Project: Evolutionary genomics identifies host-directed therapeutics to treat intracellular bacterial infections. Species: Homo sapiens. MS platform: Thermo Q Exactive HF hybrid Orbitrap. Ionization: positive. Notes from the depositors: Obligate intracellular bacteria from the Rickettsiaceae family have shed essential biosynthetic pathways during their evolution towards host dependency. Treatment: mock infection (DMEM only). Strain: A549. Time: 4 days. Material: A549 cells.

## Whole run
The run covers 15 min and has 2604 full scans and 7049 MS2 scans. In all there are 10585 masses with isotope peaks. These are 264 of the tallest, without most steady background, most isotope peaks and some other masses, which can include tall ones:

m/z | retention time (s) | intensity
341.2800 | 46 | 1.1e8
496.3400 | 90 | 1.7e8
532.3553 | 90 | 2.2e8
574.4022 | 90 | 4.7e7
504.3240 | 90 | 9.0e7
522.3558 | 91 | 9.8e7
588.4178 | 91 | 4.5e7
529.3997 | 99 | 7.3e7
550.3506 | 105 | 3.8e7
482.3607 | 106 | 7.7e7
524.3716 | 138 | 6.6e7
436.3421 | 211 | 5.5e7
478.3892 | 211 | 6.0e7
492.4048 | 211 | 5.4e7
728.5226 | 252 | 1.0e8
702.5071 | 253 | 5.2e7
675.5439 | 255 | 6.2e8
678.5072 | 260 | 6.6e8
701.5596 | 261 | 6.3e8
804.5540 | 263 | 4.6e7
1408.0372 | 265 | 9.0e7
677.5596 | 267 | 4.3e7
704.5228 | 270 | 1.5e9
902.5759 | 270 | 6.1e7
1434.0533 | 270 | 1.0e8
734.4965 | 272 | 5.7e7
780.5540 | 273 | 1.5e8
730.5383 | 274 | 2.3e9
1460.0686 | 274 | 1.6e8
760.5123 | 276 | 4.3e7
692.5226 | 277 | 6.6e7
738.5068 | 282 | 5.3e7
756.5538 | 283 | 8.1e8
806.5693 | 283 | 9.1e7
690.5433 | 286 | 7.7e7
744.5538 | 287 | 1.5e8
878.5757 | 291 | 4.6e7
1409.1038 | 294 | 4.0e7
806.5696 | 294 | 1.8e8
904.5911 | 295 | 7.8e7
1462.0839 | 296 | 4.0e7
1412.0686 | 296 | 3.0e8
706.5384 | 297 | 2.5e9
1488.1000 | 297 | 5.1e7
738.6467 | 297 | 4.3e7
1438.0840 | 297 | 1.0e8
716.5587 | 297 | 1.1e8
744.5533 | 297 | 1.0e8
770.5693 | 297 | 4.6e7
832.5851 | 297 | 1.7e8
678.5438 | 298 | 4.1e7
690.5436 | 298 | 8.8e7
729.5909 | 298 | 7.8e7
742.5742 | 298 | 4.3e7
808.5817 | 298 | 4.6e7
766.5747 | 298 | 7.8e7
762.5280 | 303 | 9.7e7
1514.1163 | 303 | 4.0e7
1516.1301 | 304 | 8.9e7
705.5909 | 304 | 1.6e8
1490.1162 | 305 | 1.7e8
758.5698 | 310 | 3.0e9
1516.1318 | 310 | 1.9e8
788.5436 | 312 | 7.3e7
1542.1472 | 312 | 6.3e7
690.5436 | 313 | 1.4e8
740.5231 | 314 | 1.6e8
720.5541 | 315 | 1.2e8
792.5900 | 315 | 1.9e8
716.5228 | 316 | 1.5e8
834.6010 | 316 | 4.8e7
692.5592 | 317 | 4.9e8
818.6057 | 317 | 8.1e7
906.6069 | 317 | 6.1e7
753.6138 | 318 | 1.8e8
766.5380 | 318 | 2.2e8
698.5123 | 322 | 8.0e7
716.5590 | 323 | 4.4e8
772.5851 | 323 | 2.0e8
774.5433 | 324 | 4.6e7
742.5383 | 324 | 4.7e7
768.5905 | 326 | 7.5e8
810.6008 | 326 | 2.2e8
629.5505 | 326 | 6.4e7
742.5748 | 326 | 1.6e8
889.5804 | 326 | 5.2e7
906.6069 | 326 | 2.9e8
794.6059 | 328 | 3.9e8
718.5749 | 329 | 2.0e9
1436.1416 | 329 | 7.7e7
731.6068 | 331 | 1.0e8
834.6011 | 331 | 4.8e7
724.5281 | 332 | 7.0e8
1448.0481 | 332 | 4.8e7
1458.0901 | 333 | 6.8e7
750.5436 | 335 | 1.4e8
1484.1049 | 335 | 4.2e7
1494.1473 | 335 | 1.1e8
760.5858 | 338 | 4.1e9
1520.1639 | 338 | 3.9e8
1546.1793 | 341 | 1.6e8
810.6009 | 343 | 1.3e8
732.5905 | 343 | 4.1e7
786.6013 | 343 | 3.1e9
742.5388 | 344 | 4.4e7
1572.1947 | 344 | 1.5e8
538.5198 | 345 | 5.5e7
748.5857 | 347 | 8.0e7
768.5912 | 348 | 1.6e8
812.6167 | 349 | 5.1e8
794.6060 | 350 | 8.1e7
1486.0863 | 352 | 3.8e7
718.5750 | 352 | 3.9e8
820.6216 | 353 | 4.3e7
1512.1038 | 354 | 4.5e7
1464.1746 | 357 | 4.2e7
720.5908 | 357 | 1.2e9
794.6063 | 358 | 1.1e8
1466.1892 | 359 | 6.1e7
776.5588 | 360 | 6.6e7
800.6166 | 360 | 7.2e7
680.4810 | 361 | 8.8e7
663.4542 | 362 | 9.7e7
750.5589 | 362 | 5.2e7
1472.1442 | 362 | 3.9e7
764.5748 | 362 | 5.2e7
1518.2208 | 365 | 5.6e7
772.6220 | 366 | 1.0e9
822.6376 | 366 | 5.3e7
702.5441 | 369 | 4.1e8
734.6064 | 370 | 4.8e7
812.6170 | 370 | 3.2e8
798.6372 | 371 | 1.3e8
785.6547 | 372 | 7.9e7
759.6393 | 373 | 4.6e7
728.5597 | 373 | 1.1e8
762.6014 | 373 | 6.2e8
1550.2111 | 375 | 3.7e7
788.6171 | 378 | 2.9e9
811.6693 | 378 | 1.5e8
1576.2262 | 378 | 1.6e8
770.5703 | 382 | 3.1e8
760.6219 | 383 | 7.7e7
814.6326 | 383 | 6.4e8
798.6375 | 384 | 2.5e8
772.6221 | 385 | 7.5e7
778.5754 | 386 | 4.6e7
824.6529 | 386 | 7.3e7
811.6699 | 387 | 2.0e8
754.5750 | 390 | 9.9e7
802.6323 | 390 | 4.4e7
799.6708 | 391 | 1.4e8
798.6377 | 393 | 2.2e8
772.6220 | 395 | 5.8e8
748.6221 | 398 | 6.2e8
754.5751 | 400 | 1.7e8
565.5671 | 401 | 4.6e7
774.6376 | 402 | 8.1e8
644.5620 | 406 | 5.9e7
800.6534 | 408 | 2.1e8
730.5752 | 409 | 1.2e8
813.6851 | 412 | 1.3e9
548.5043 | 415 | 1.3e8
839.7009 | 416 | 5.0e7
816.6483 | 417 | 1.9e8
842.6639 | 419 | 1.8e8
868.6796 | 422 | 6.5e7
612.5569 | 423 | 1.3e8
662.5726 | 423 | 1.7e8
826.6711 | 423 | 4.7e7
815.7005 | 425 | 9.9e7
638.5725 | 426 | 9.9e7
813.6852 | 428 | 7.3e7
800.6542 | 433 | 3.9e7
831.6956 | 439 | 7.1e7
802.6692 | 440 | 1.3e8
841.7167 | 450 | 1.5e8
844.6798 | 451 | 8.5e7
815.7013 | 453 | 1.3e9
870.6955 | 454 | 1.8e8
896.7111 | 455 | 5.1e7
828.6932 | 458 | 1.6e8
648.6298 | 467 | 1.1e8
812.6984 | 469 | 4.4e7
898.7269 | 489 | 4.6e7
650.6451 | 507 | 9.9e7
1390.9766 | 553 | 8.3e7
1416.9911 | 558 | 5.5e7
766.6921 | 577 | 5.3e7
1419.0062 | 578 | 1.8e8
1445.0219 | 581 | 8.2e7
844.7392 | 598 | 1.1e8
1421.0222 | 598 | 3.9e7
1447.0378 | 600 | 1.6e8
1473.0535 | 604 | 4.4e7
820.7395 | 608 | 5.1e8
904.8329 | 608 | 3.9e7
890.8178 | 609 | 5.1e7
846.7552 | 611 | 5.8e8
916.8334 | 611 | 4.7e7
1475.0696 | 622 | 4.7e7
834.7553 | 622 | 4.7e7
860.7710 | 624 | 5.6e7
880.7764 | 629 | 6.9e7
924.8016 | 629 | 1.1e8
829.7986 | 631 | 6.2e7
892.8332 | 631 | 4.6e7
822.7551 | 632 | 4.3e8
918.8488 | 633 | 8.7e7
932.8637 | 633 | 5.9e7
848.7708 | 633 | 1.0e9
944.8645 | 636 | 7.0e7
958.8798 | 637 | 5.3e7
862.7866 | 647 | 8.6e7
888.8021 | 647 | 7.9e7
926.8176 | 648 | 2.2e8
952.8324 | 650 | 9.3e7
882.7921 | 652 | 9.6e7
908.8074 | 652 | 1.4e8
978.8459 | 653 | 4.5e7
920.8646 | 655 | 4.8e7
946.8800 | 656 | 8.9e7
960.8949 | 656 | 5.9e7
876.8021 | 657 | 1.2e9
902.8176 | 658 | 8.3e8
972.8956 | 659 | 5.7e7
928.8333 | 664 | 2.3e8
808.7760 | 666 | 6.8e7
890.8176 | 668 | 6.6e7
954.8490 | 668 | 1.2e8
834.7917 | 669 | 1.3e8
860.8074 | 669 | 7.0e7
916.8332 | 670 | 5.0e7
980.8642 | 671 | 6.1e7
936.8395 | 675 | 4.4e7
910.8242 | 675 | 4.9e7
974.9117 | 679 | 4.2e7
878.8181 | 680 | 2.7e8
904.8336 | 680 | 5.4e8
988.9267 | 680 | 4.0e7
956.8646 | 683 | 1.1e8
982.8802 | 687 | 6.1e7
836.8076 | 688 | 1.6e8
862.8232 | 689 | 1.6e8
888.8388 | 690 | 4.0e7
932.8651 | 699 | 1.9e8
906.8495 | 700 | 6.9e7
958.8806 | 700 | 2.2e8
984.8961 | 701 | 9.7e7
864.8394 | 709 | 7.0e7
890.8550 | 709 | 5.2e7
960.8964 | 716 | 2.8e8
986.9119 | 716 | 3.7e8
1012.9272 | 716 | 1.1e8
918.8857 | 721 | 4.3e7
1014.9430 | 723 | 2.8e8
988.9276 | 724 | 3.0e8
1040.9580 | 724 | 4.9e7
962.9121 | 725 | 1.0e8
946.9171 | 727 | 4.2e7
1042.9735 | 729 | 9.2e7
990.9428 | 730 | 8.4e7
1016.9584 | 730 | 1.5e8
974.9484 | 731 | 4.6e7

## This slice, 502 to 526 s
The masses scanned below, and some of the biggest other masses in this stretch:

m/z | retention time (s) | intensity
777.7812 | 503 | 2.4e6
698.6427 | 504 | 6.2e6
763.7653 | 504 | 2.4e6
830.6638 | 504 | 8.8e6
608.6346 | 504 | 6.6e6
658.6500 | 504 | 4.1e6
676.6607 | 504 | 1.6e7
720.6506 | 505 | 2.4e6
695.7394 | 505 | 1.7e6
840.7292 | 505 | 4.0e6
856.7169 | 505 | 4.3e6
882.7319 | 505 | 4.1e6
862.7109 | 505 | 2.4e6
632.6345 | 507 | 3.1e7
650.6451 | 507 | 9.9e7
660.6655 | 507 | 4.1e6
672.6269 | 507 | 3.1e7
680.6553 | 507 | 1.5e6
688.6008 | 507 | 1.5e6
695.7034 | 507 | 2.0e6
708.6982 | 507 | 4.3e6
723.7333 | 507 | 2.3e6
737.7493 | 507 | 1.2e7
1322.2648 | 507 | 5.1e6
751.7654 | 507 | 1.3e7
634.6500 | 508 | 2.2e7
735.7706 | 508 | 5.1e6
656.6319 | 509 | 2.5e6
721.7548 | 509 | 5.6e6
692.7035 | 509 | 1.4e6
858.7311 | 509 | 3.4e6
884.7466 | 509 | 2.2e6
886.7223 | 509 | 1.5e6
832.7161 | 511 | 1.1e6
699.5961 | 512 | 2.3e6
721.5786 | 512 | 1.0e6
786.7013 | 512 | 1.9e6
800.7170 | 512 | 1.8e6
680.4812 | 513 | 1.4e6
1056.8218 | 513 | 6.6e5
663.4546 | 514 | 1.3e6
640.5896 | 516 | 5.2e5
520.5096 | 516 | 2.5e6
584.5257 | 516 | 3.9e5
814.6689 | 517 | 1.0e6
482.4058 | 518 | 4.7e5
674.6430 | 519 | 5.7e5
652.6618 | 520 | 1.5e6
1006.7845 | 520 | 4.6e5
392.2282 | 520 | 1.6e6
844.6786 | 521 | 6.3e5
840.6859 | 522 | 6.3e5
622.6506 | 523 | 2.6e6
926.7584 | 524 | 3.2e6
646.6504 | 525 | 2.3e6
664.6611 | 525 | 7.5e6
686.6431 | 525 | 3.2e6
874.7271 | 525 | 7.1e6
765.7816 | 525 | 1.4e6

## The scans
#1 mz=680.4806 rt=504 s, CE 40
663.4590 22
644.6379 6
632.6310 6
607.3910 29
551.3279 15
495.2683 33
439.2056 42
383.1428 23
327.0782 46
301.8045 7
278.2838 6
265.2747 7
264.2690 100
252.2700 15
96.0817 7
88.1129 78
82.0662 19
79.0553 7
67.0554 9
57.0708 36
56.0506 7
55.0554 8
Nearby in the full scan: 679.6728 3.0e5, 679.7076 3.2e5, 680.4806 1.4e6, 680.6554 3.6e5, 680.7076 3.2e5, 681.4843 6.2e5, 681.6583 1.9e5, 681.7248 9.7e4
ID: Best ion formula, uncertain: C42H67NO4P+. (p = 0.52).
Peak assignments:
- 663.4590: C42H64O4P+ (NH3 lost)
- 495.2683: C30H40O4P+
- 439.2056: C26H32O4P+
- 383.1428: C22H24O4P+
- 252.2700: C17H34N+
- 79.0553: C6H7+
- 67.0554: C5H7+
- 57.0708: C4H9+
- 55.0554: C4H7+

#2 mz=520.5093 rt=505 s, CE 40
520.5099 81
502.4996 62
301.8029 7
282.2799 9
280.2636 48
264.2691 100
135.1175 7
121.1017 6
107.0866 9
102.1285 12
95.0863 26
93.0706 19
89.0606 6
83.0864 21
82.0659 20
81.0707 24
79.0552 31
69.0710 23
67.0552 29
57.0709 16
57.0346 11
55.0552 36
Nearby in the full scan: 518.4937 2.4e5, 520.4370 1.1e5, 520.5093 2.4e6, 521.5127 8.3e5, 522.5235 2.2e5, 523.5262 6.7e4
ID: Ion formula C34H66NO2+; adduct and structure open. (p = 0.99).
Peak assignments:
- 520.5099: C34H66NO2+ (precursor)
- 135.1175: C10H15+
- 121.1017: C9H13+
- 107.0866: C8H11+
- 102.1285: C6H16N+
- 95.0863: C7H11+
- 93.0706: C7H9+
- 83.0864: C6H11+
- 82.0659: C5H8N+
- 81.0707: C6H9+
- 79.0552: C6H7+
- 69.0710: C5H9+
- 67.0552: C5H7+
- 57.0709: C4H9+
- 57.0346: C3H5O+
- 55.0552: C4H7+

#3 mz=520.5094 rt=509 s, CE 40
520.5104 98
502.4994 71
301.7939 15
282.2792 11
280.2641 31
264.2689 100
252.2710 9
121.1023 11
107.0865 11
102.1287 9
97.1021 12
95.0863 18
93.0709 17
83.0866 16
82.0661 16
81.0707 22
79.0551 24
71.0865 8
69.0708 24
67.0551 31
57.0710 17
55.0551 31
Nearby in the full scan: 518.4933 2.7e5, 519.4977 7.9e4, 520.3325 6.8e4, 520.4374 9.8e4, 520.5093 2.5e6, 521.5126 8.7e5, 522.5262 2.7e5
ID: Ion formula C34H66NO2+; adduct and structure open. (p = 0.99).
Peak assignments:
- 520.5104: C34H66NO2+ (precursor)
- 252.2710: C17H34N+
- 121.1023: C9H13+
- 107.0865: C8H11+
- 102.1287: C6H16N+
- 97.1021: C7H13+
- 95.0863: C7H11+
- 93.0709: C7H9+
- 83.0866: C6H11+
- 82.0661: C5H8N+
- 81.0707: C6H9+
- 79.0551: C6H7+
- 71.0865: C5H11+
- 69.0708: C5H9+
- 67.0551: C5H7+
- 57.0710: C4H9+
- 55.0551: C4H7+

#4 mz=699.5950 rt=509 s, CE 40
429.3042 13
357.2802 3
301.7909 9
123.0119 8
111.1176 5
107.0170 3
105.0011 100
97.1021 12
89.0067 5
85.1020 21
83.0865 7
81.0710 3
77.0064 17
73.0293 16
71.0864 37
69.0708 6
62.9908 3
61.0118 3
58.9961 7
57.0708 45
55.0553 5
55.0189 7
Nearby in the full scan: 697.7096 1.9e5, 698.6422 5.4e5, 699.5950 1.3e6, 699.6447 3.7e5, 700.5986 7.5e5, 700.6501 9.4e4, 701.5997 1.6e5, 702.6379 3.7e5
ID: C42H83O5S+; most likely C42H82O5S as [M+H]+. No structure assigned. (p = 0.87). Class: Carboxylic acids and derivatives.
Peak assignments:
- 123.0119: C3H7O3S+
- 111.1176: C8H15+
- 105.0011: C3H5O2S+
- 97.1021: C7H13+
- 89.0067: C3H5OS+
- 85.1020: C6H13+
- 83.0865: C6H11+
- 77.0064: C2H5OS+
- 73.0293: C3H5O2+
- 71.0864: C5H11+
- 69.0708: C5H9+
- 58.9961: C2H3S+
- 57.0708: C4H9+
- 55.0553: C4H7+
- 55.0189: C3H3O+

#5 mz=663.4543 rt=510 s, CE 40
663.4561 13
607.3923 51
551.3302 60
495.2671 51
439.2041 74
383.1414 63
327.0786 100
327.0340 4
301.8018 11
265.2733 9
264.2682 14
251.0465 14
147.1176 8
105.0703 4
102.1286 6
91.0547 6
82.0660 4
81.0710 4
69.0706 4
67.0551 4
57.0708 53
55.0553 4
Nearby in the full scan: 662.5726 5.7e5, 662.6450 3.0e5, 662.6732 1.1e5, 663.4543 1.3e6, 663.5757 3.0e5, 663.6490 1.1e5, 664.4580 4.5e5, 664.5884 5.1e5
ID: Small ions: 147.1176 C11H15+, 102.1286 C6H16N+, 91.0547 C7H7+, 57.0708 C4H9+. No confident formula. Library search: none.

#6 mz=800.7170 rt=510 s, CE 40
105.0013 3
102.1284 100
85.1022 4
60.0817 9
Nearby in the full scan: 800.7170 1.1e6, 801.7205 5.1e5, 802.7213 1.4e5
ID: Small ions: 102.1284 C6H16N+, 60.0817 C3H10N+. No confident formula. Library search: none.

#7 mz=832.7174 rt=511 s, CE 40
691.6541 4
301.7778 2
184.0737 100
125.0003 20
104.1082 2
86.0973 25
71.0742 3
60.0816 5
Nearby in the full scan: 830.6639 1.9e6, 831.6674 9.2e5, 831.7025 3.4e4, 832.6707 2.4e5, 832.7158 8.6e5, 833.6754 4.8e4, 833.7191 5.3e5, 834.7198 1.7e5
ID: Lipid: PC O-40:0 (C48H98NO7P, [M+H]+). Sum composition; the individual chains are not resolved.
Peak assignments:
- 184.0737: C5H15NO4P+
- 125.0003: C2H6O4P+
- 86.0973: C5H12N+
- 60.0816: C3H10N+

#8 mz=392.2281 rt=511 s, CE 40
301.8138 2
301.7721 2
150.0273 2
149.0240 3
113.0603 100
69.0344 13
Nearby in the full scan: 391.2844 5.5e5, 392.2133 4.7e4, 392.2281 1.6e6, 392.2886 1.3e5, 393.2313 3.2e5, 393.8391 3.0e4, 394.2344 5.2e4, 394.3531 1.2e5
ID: [M+NH4]+ of C18H30O8; best candidate, uncertain: C=C(C)C(=O)OCCOCCOCCOCCOCCOC(=O)C(=C)C. (p = 0.67).
Possible structures for C18H30O8 [M+NH4]+ (probability):
- C=C(C)C(=O)OCCOCCOCCOCCOCCOC(=O)C(=C)C, p=67%
- not listed, p=33%
Peak assignments:
- 113.0603: C6H9O2+
- 69.0344: C4H5O+

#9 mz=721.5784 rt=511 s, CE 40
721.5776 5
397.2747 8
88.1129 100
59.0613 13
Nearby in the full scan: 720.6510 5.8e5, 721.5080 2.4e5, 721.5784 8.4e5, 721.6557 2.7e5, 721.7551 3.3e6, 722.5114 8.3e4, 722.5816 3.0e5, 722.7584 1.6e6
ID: Appears at about the same time as scan 4, and together they fit one molecule, C42H82O5S, as [M+H]+ there and [M+Na]+ here. That would make the ion C42H82NaO5S+.

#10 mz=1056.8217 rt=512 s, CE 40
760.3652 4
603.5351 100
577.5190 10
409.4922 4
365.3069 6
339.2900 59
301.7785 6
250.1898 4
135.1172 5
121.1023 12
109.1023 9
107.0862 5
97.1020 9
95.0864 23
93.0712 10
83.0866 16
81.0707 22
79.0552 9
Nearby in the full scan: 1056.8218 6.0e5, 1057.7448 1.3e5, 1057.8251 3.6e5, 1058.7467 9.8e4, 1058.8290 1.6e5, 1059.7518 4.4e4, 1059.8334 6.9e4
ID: Small ions: 121.1023 C9H13+, 109.1023 C8H13+, 97.1020 C7H13+, 95.0864 C7H11+, 83.0866 C6H11+, 81.0707 C6H9+, 79.0552 C6H7+. No confident formula. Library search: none.

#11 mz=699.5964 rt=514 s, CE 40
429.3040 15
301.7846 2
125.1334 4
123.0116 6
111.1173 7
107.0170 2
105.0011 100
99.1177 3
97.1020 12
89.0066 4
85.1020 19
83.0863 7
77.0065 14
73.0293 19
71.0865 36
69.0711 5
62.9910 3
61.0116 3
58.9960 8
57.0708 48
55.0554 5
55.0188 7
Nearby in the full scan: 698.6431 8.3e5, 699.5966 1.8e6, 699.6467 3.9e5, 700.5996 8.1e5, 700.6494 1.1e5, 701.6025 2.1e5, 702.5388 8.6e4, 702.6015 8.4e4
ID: C42H83O5S+; most likely C42H82O5S as [M+H]+. No structure assigned. (p = 0.72).
Possible structures for C42H82O5S [M+H]+ (probability):
- octadecyl 3-(3-octadecoxy-3-oxopropyl)sulfinylpropanoate, CCCCCCCCCCCCCCCCCCOC(=O)CCS(=O)CCC(=O)OCCCCCCCCCCCCCCCCCC, p=26%
- not listed, p=74%
Peak assignments:
- 123.0116: C3H7O3S+
- 111.1173: C8H15+
- 105.0011: C3H5O2S+
- 97.1020: C7H13+
- 89.0066: C3H5OS+
- 85.1020: C6H13+
- 83.0863: C6H11+
- 77.0065: C2H5OS+
- 73.0293: C3H5O2+
- 71.0865: C5H11+
- 69.0711: C5H9+
- 58.9960: C2H3S+
- 57.0708: C4H9+
- 55.0554: C4H7+
- 55.0188: C3H3O+

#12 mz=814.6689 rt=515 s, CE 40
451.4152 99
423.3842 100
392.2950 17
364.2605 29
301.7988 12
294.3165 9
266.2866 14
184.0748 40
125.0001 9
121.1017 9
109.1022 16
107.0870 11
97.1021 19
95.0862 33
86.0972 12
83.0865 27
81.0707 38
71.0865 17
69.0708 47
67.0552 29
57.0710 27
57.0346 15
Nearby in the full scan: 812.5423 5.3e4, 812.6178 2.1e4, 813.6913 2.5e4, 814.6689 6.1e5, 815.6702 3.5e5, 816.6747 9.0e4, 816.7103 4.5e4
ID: Ion formula C47H93NO7P+; adduct and structure open. (p = 0.97). Class: Glycerophospholipids.
Peak assignments:
- 392.2950: C20H43NO4P+
- 294.3165: C20H40N+
- 266.2866: C18H36N+
- 184.0748: C5H15NO4P+
- 125.0001: C2H6O4P+
- 121.1017: C9H13+
- 109.1022: C8H13+
- 107.0870: C8H11+
- 97.1021: C7H13+
- 95.0862: C7H11+
- 86.0972: C5H12N+
- 83.0865: C6H11+
- 81.0707: C6H9+
- 71.0865: C5H11+
- 69.0708: C5H9+
- 67.0552: C5H7+
- 57.0710: C4H9+
- 57.0346: C3H5O+

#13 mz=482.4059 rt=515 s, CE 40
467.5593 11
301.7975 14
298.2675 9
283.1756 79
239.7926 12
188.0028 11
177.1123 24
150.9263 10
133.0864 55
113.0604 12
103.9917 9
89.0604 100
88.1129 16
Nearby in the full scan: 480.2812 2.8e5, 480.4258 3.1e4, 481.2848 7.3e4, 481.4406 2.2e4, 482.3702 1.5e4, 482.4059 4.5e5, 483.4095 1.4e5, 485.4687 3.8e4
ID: C25H56NO7+; most likely C25H52O7 as [M+NH4]+. No structure assigned. (p = 0.91). Class: Organooxygen compounds. A better scan would help confirm this.
Possible structures for C25H52O7 [M+NH4]+ (probability):
- CCCCCCCCCCCCCOCCOCCOCCOCCOCCOCCO, p=45%
- not listed, p=55%
Peak assignments:
- 113.0604: C6H9O2+

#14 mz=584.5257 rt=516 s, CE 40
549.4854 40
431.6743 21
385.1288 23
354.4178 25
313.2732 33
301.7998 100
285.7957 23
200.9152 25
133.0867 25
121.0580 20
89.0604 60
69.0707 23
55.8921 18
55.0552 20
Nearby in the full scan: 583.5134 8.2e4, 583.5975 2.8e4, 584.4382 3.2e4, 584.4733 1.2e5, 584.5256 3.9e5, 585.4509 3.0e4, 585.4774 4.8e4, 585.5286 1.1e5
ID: Best ion formula, uncertain: C35H70NO5+. Much of the strong signal is not assigned to this ion.

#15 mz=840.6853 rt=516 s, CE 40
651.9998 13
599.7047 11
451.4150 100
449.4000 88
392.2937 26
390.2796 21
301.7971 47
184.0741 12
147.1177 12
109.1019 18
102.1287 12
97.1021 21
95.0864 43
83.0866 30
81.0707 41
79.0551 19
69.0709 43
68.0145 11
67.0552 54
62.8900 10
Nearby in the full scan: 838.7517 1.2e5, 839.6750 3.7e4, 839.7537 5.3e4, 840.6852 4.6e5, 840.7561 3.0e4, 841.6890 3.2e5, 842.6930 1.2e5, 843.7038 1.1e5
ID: C49H95NO7P+; most likely C49H94NO7P as [M+H]+. No structure assigned. (p = 0.71). Class: Glycerophospholipids.
Peak assignments:
- 392.2937: C20H43NO4P+
- 390.2796: C20H41NO4P+
- 184.0741: C5H15NO4P+
- 147.1177: C11H15+
- 109.1019: C8H13+
- 102.1287: C6H16N+
- 97.1021: C7H13+
- 95.0864: C7H11+
- 83.0866: C6H11+
- 81.0707: C6H9+
- 79.0551: C6H7+
- 69.0709: C5H9+
- 68.0145: C3H2NO+
- 67.0552: C5H7+

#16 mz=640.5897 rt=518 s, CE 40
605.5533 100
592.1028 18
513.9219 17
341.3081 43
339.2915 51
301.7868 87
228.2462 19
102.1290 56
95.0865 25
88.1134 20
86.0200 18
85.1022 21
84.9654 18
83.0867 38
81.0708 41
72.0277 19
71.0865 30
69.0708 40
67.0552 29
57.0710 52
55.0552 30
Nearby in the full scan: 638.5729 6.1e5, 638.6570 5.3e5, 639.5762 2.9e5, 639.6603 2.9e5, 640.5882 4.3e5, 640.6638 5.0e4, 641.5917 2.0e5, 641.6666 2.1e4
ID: Ion formula C39H78NO5+; adduct and structure open. (p = 0.97). Class: Glycerolipids. A better scan would help confirm this.
Peak assignments:
- 605.5533: C39H73O4+ (H2O + NH3 lost)
- 341.3081: C21H41O3+
- 339.2915: C21H39O3+
- 95.0865: C7H11+
- 85.1022: C6H13+
- 83.0867: C6H11+
- 81.0708: C6H9+
- 71.0865: C5H11+
- 69.0708: C5H9+
- 67.0552: C5H7+
- 57.0710: C4H9+
- 55.0552: C4H7+

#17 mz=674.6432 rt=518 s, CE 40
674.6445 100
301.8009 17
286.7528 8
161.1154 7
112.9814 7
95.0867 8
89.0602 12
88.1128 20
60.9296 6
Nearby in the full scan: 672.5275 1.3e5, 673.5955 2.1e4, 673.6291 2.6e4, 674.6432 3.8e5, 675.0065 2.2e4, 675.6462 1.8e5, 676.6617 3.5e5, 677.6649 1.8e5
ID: Ion formula C42H85NNaO3+; adduct and structure open. This ion alone may not settle the call.

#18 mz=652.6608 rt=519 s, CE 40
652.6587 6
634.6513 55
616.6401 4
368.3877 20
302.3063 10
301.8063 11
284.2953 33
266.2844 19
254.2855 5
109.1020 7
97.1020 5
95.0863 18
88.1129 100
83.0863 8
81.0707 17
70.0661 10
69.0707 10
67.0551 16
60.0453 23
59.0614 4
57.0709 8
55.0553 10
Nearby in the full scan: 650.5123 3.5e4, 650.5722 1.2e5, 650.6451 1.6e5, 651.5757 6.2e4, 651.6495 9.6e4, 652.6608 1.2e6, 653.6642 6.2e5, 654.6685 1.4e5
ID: Likely the lipid Cer 42:0;O2 (C42H85NO3, [M+H]+). (p = 0.89).
Peak assignments:
- 652.6587: C42H86NO3+ (precursor)
- 254.2855: C17H36N+
- 109.1020: C8H13+
- 97.1020: C7H13+
- 95.0863: C7H11+
- 88.1129: C5H14N+
- 83.0863: C6H11+
- 81.0707: C6H9+
- 70.0661: C4H8N+
- 69.0707: C5H9+
- 67.0551: C5H7+
- 60.0453: C2H6NO+
- 57.0709: C4H9+
- 55.0553: C4H7+

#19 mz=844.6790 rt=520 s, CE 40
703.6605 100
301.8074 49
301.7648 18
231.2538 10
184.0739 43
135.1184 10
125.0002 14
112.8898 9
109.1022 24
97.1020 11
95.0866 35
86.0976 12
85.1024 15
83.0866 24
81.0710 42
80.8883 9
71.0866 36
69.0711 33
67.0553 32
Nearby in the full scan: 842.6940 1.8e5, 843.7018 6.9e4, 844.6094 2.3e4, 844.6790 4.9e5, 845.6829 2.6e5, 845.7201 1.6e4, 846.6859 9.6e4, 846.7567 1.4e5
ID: Ion formula C48H95NO8P+; adduct and structure open. (p = 0.99). Class: Glycerophospholipids.
Peak assignments:
- 184.0739: C5H15NO4P+
- 135.1184: C10H15+
- 125.0002: C2H6O4P+
- 109.1022: C8H13+
- 97.1020: C7H13+
- 95.0866: C7H11+
- 86.0976: C5H12N+
- 85.1024: C6H13+
- 83.0866: C6H11+
- 81.0710: C6H9+
- 71.0866: C5H11+
- 69.0711: C5H9+
- 67.0553: C5H7+

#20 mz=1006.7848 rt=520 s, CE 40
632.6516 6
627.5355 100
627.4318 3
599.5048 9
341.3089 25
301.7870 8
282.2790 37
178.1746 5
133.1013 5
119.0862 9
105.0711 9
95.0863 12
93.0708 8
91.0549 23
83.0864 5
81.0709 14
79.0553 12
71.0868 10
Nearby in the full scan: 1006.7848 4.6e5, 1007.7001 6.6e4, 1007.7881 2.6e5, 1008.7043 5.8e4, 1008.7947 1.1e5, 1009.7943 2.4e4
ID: Small ions: 119.0862 C9H11+, 105.0711 C8H9+, 95.0863 C7H11+, 93.0708 C7H9+, 91.0549 C7H7+, 83.0864 C6H11+, 81.0709 C6H9+, 79.0553 C6H7+. Often a marker: 91.0549 (benzyl or tropylium); isomers are possible. No confident formula. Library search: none.

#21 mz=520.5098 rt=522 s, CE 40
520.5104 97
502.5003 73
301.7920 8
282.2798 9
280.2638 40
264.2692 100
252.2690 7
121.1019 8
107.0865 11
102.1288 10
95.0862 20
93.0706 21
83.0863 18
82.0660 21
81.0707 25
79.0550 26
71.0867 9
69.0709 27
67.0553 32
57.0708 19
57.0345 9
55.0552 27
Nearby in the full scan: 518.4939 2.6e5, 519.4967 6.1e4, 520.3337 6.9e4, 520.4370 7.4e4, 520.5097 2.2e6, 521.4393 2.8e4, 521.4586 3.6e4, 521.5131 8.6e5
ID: Ion formula C34H66NO2+; adduct and structure open. (p = 0.99).
Peak assignments:
- 520.5104: C34H66NO2+ (precursor)
- 502.5003: C34H64NO+ (H2O lost)
- 121.1019: C9H13+
- 107.0865: C8H11+
- 102.1288: C6H16N+
- 95.0862: C7H11+
- 93.0706: C7H9+
- 83.0863: C6H11+
- 82.0660: C5H8N+
- 81.0707: C6H9+
- 79.0550: C6H7+
- 71.0867: C5H11+
- 69.0709: C5H9+
- 67.0553: C5H7+
- 57.0708: C4H9+
- 57.0345: C3H5O+
- 55.0552: C4H7+

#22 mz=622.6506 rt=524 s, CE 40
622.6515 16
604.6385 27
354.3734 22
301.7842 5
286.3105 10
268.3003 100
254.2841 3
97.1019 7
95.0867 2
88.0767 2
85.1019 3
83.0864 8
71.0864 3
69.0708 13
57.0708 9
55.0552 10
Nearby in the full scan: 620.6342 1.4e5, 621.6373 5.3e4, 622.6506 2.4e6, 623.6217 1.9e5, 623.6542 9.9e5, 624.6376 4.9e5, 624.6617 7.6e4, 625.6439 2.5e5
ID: Best ion formula, uncertain: C41H84NO2+.

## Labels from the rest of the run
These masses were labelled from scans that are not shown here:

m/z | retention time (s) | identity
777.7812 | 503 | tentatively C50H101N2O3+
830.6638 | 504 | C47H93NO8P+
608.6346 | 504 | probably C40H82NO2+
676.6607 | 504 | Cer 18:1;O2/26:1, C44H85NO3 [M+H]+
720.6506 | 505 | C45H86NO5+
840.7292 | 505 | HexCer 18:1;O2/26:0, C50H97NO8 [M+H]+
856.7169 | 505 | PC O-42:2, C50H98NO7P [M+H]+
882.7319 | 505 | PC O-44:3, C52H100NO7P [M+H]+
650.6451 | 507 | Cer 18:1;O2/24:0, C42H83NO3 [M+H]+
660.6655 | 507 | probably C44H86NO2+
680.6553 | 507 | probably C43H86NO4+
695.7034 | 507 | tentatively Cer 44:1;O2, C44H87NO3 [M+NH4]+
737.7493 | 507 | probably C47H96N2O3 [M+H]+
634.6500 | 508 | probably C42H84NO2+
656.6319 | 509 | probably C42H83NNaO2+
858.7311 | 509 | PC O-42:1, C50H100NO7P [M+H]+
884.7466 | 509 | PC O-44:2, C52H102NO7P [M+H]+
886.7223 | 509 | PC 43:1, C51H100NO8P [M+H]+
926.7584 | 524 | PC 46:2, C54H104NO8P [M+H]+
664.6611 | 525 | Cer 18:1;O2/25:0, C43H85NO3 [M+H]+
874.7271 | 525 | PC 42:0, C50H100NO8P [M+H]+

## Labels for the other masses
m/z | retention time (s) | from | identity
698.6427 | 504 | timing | probably [M+Na]+ of the molecule that gives 676.6607 (Cer 18:1;O2/26:1)
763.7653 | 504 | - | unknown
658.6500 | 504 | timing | probably [M+H-H2O]+ of the molecule that gives 676.6607 (Cer 18:1;O2/26:1)
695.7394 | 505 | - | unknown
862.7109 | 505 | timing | probably [M+Na]+ of the molecule that gives 840.7292 (HexCer 18:1;O2/26:0)
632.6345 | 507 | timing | probably [M+H-H2O]+ of the molecule that gives 650.6451 (Cer 18:1;O2/24:0)
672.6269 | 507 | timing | probably [M+Na]+ of the molecule that gives 650.6451 (Cer 18:1;O2/24:0)
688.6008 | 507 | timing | probably [M+K]+ of the molecule that gives 650.6451 (Cer 18:1;O2/24:0)
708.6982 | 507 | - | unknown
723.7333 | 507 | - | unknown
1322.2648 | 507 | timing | probably [2M+Na]+ of the molecule that gives 650.6451 (Cer 18:1;O2/24:0)
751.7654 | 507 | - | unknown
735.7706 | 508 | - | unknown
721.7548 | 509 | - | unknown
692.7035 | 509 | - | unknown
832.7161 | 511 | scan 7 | PC O-40:0, C48H98NO7P [M+H]+
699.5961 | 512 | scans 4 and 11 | probably C42H82O5S [M+H]+
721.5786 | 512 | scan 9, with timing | probably [M+Na]+ of the molecule that gives 699.5961 (C42H82O5S)
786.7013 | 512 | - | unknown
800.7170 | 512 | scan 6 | unknown
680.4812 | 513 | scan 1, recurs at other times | tentatively C42H67NO4P+ (perhaps background, or a peak's tail)
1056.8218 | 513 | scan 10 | unknown
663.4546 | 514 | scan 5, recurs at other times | unknown (perhaps background, or a peak's tail)
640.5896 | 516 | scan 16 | probably C39H78NO5+
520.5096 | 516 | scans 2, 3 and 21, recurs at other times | C34H66NO2+ (perhaps background, or a peak's tail)
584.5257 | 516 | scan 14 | tentatively C35H70NO5+ (the spectrum may be mixed)
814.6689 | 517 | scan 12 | C47H93NO7P+
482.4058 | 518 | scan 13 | probably C25H52O7 [M+NH4]+
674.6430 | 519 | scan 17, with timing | probably [M+Na]+ of the molecule that gives 652.6618 (likely Cer 42:0;O2)
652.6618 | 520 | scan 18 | likely Cer 42:0;O2, C42H85NO3 [M+H]+
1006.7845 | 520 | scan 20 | unknown
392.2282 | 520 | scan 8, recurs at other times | tentatively C=C(C)C(=O)OCCOCCOCCOCCOCCOC(=O)C(=C)C, C18H30O8 [M+NH4]+, usually a lab contaminant (perhaps background, or a peak's tail)
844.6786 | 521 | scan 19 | C48H95NO8P+
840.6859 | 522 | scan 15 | probably C49H94NO7P [M+H]+
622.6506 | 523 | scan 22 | tentatively C41H84NO2+
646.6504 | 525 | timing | probably [M+H-H2O]+ of the molecule that gives 664.6611 (Cer 18:1;O2/25:0)
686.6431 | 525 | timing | probably [M+Na]+ of the molecule that gives 664.6611 (Cer 18:1;O2/25:0)
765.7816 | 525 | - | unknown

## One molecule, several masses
- At 504 s, 3 masses probably come from one molecule, Cer 18:1;O2/26:1 (C44H85NO3): 676.6607 [M+H]+, 698.6427 [M+Na]+ and 658.6500 [M+H-H2O]+.
- At 505 s, 2 masses probably come from one molecule, HexCer 18:1;O2/26:0 (C50H97NO8): 840.7292 [M+H]+ and 862.7109 [M+Na]+.
- At 507 s, 5 masses probably come from one molecule, Cer 18:1;O2/24:0 (C42H83NO3): 650.6451 [M+H]+, 672.6269 [M+Na]+, 688.6008 [M+K]+, 632.6345 [M+H-H2O]+ and 1322.2648 [2M+Na]+.
- At 512 s, 2 masses probably come from one molecule, C42H82O5S: 699.5961 [M+H]+ and 721.5786 [M+Na]+.
- At 520 s, 2 masses probably come from one molecule, likely Cer 42:0;O2 (C42H85NO3): 652.6618 [M+H]+ and 674.6430 [M+Na]+.
- At 525 s, 3 masses probably come from one molecule, Cer 18:1;O2/25:0 (C43H85NO3): 664.6611 [M+H]+, 686.6431 [M+Na]+ and 646.6504 [M+H-H2O]+.